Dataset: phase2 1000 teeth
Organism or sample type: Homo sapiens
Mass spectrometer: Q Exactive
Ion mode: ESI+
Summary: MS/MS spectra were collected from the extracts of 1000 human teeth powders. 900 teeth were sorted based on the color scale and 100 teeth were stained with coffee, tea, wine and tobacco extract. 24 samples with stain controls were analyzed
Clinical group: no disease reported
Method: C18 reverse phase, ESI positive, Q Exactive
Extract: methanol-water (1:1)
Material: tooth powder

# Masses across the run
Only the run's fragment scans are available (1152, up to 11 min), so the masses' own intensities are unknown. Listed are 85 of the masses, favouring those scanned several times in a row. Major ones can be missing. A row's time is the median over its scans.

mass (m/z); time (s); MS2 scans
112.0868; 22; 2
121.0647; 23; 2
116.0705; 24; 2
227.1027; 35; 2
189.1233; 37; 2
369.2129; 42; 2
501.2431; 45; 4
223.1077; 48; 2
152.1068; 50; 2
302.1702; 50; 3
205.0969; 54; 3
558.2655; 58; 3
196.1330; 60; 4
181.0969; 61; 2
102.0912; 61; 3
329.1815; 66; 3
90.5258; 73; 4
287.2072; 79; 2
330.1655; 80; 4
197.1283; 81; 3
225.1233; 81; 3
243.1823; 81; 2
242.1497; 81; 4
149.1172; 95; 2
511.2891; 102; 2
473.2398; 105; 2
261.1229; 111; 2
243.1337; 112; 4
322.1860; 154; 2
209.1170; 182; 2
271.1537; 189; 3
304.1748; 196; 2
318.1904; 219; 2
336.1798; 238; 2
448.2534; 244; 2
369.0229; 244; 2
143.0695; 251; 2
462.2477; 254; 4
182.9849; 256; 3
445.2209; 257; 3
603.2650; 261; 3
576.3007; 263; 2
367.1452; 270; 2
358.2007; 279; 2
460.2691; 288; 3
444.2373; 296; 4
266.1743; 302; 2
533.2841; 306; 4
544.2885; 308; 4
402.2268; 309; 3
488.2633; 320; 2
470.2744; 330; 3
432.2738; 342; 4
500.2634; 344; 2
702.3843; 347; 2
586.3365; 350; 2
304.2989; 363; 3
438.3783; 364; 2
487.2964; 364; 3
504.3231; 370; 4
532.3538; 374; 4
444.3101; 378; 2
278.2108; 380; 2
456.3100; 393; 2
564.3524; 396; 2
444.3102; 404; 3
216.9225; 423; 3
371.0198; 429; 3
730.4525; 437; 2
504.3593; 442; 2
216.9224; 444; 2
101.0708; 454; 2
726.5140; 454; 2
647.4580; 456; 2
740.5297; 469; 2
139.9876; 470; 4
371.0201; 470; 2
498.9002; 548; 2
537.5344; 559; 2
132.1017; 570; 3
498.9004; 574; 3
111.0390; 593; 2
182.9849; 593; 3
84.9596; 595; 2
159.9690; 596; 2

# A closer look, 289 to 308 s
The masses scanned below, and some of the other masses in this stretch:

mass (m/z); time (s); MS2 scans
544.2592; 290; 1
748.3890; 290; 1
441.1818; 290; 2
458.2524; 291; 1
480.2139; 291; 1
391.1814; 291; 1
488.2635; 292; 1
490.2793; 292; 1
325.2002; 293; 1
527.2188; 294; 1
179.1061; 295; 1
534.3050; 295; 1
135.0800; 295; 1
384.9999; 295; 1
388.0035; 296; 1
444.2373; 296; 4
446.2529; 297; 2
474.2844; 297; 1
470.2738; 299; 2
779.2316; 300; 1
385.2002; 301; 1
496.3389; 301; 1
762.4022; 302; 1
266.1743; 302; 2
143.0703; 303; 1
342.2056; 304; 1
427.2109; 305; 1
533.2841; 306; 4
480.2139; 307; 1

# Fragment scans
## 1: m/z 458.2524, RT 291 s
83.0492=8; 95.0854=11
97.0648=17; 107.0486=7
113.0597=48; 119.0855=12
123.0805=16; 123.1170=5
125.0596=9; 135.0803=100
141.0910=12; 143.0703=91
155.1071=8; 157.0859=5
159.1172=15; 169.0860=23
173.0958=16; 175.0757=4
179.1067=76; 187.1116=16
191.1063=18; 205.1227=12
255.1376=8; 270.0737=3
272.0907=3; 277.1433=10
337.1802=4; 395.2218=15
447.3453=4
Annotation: Likely formula C26H32O6 ([M+NH4]+, ion C26H36NO6+). Confidence 0.95.
Annotated peaks: 83.0492 = C5H7O+; 95.0854 = C7H11+; 97.0648 = C6H9O+; 107.0486 = C7H7O+; 113.0597 = C6H9O2+; 119.0855 = C9H11+; 123.0805 = C8H11O+; 123.1170 = C9H15+; 125.0596 = C7H9O2+; 135.0803 = C9H11O+; 141.0910 = C8H13O2+; 143.0703 = C7H11O3+; 155.1071 = C9H15O2+; 157.0859 = C8H13O3+; 159.1172 = C12H15+; 169.0860 = C9H13O3+; 173.0958 = C12H13O+; 175.0757 = C11H11O2+; 179.1067 = C11H15O2+; 187.1116 = C13H15O+; 191.1063 = C12H15O2+; 205.1227 = C13H17O2+; 255.1376 = C17H19O2+; 277.1433 = C16H21O4+; 395.2218 = C25H31O4+ (CH5NO2 lost)

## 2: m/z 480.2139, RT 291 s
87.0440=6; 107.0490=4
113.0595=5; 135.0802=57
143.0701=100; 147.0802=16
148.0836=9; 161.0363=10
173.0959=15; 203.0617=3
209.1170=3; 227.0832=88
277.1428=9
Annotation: Likely formula C25H31ClO6 ([M+NH4]+, ion C25H35ClNO6+). Confidence 0.97. Class: Benzene and substituted derivatives.
Chance of each structure for C25H31ClO6 [M+NH4]+: 19% C=C(C)C(=O)OCC(O)COc1ccc(C(C)(C)c2ccc(OCC(O)CCl)cc2)cc1 (in silico); 4% CC=CC(=O)OCC(O)COc1ccc(C(C)(C)c2ccc(OCC(O)CCl)cc2)cc1 (in silico); 77% something else
Annotated peaks: 87.0440 = C4H7O2+; 113.0595 = C6H9O2+; 135.0802 = C9H11O+; 143.0701 = C7H11O3+; 147.0802 = C10H11O+; 161.0363 = C7H10ClO2+; 173.0959 = C12H13O+; 227.0832 = C12H16ClO2+; 277.1428 = C16H21O4+

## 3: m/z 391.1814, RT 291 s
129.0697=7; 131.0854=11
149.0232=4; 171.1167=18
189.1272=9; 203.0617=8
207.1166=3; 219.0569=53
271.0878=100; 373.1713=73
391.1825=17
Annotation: Mass differences fit H2O to 373.1713. Formula candidates: C25H28O2P+, score 0.51; C26H28ClO+, score 0.23. Assuming C25H28O2P+: peaks explained: 271.0878 C16H16O2P+, 219.0569 C12H12O2P+.

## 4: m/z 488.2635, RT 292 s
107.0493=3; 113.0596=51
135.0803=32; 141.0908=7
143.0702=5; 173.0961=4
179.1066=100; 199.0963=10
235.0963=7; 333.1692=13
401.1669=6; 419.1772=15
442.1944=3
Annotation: Likely formula C27H34O7 ([M+NH4]+, ion C27H38NO7+). Confidence 0.96.
Annotated peaks: 113.0596 = C6H9O2+; 135.0803 = C9H11O+; 141.0908 = C8H13O2+; 143.0702 = C7H11O3+; 179.1066 = C11H15O2+; 199.0963 = C10H15O4+; 235.0963 = C13H15O4+; 333.1692 = C19H25O5+

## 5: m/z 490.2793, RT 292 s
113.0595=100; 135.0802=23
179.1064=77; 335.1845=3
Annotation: Likely formula C27H36O7 ([M+NH4]+, ion C27H40NO7+). Confidence 0.98.
Annotated peaks: 113.0595 = C6H9O2+; 135.0802 = C9H11O+; 179.1064 = C11H15O2+

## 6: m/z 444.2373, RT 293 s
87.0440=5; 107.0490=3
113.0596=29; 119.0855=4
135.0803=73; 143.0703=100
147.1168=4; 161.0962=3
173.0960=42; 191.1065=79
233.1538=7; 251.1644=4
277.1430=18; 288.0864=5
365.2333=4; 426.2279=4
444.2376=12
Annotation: The ion is C25H34NO6+. Confidence 1.00.
Annotated peaks: 87.0440 = C4H7O2+; 113.0596 = C6H9O2+; 119.0855 = C9H11+; 135.0803 = C9H11O+; 143.0703 = C7H11O3+; 173.0960 = C12H13O+; 191.1065 = C12H15O2+; 233.1538 = C15H21O2+; 277.1430 = C16H21O4+; 288.0864 = C15H14NO5+; 426.2279 = C25H32NO5+ (H2O lost); 444.2376 = precursor

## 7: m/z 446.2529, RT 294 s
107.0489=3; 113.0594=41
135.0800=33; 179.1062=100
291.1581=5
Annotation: Likely formula C25H32O6 ([M+NH4]+, ion C25H36NO6+). Confidence 0.98.
Chance of each structure for C25H32O6 [M+NH4]+: 46% C=C(C)C(=O)OCCOCCOc1ccc(C(C)(C)c2ccc(OCCO)cc2)cc1; 54% something else
Annotated peaks: 113.0594 = C6H9O2+; 135.0800 = C9H11O+; 179.1062 = C11H15O2+; 291.1581 = C17H23O4+

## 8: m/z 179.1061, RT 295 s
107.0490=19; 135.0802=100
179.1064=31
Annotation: The ion is C11H15O2+. Possibly formed in the source. Confidence 0.99.
Annotated peaks: 107.0490 = C7H7O+ (C4H8O lost); 135.0802 = C9H11O+ (C2H4O lost); 179.1064 = precursor

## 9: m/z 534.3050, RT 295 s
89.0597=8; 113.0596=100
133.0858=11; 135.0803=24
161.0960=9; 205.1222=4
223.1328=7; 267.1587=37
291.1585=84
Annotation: Likely formula C29H40O8 ([M+NH4]+, ion C29H44NO8+). Confidence 0.96. Class: Benzene and substituted derivatives.
Chance of each structure for C29H40O8 [M+NH4]+: 21% C=C(C)C(=O)OCCOCCOc1ccc(C(C)(C)c2ccc(OCCOCCOCCO)cc2)cc1 (in silico); 79% something else
Annotated peaks: 113.0596 = C6H9O2+; 135.0803 = C9H11O+; 161.0960 = C11H13O+; 223.1328 = C13H19O3+; 267.1587 = C15H23O4+; 291.1585 = C17H23O4+

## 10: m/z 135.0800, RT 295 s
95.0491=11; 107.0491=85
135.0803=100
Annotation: The ion is C9H11O+. Confidence 1.00.
Annotated peaks: 95.0491 = C6H7O+ (C3H4 lost); 107.0491 = C7H7O+ (C2H4 lost); 135.0803 = precursor

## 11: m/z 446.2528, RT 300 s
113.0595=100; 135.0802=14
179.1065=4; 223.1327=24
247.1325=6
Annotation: Likely formula C25H32O6 ([M+NH4]+, ion C25H36NO6+). Confidence 0.98.
Chance of each structure for C25H32O6 [M+NH4]+: 46% C=C(C)C(=O)OCCOCCOc1ccc(C(C)(C)c2ccc(OCCO)cc2)cc1; 54% something else
Annotated peaks: 113.0595 = C6H9O2+; 135.0802 = C9H11O+; 223.1327 = C13H19O3+; 247.1325 = C15H19O3+

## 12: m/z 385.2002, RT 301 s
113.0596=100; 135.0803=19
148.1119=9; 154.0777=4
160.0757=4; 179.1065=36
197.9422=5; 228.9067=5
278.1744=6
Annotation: Likely formula C23H28O5 ([M+H]+, ion C23H29O5+). Confidence 0.97. Class: Benzene and substituted derivatives.
Chance of each structure for C23H28O5 [M+H]+: 19% C=C(C)C(=O)OCCOc1ccc(C(C)(C)c2ccc(OCCO)cc2)cc1 (in silico); 81% something else
Annotated peaks: 113.0596 = C6H9O2+; 135.0803 = C9H11O+; 179.1065 = C11H15O2+

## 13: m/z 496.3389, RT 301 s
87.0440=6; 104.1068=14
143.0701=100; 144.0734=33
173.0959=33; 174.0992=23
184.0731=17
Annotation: The ion is C24H51NO7P+. Confidence 1.00.
Annotated peaks: 87.0440 = C4H7O2+; 104.1068 = C5H14NO+; 143.0701 = C7H11O3+; 173.0959 = C12H13O+; 184.0731 = C5H15NO4P+

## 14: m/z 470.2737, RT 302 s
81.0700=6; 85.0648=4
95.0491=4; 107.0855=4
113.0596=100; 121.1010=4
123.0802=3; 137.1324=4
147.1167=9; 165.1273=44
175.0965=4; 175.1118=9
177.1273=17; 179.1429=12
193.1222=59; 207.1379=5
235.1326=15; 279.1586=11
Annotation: Likely formula C24H36O8 ([M+NH4]+, ion C24H40NO8+). Confidence 0.95.
Annotated peaks: 81.0700 = C6H9+; 113.0596 = C6H9O2+; 121.1010 = C9H13+; 147.1167 = C11H15+; 165.1273 = C11H17O+; 175.0965 = C8H15O4+; 175.1118 = C12H15O+; 177.1273 = C12H17O+; 179.1429 = C12H19O+; 193.1222 = C12H17O2+; 207.1379 = C13H19O2+; 235.1326 = C14H19O3+; 279.1586 = C16H23O4+

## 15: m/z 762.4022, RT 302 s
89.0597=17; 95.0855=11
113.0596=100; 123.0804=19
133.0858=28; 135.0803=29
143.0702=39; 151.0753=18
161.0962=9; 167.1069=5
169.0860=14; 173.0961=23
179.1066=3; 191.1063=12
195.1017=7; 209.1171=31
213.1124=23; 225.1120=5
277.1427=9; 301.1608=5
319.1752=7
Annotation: Small ions: 143.0702 C7H11O3+, 133.0858 C6H13O3+, 123.0804 C8H11O+, 113.0596 C6H9O2+, 95.0855 C7H11+, 89.0597 C4H9O2+.

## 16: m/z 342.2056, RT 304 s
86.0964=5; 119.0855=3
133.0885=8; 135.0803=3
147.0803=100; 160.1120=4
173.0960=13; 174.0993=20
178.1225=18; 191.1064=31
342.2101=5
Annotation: The ion is C21H28NO3+. Confidence 0.97.
Annotated peaks: 86.0964 = C5H12N+; 147.0803 = C10H11O+; 160.1120 = C11H14N+; 173.0960 = C12H13O+; 178.1225 = C11H16NO+; 191.1064 = C12H15O2+; 342.2101 = precursor

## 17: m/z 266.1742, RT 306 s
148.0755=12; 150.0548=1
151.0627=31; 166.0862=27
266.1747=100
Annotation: Likely formula C15H23NO3 ([M+H]+, ion C15H24NO3+). Confidence 1.00.
Chance of each structure for C15H23NO3 [M+H]+: 46% 2-butoxyethyl 4-(dimethylamino)benzoate, CCCCOCCOC(=O)c1ccc(N(C)C)cc1; 23% 6-hydroxyhexyl 4-(dimethylamino)benzoate, CN(C)c1ccc(C(=O)OCCCCCCO)cc1; 31% something else
Annotated peaks: 148.0755 = C9H10NO+; 151.0627 = C8H9NO2+•; 166.0862 = C9H12NO2+; 266.1747 = precursor

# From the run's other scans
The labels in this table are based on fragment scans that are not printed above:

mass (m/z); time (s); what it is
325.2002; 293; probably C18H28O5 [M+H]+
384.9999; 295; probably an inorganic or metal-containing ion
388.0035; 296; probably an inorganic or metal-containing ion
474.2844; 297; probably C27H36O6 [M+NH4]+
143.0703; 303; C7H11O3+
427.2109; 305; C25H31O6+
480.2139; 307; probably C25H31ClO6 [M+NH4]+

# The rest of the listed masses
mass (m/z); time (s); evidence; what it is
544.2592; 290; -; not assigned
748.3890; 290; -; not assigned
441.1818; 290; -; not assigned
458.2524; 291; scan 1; probably C26H32O6 [M+NH4]+
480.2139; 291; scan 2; probably C25H31ClO6 [M+NH4]+
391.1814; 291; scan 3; not assigned
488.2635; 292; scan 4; probably C27H34O7 [M+NH4]+
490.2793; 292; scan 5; probably C27H36O7 [M+NH4]+
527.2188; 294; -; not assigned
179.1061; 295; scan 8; C11H15O2+
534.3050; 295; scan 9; probably C29H40O8 [M+NH4]+
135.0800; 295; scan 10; C9H11O+
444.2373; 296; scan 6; C25H34NO6+
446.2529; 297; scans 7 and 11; probably C25H32O6 [M+NH4]+
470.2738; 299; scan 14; probably C24H36O8 [M+NH4]+
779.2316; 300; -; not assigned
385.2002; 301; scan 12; probably C23H28O5 [M+H]+
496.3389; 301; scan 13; C24H51NO7P+
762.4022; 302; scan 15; not assigned
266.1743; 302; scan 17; probably C15H23NO3 [M+H]+
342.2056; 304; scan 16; C21H28NO3+
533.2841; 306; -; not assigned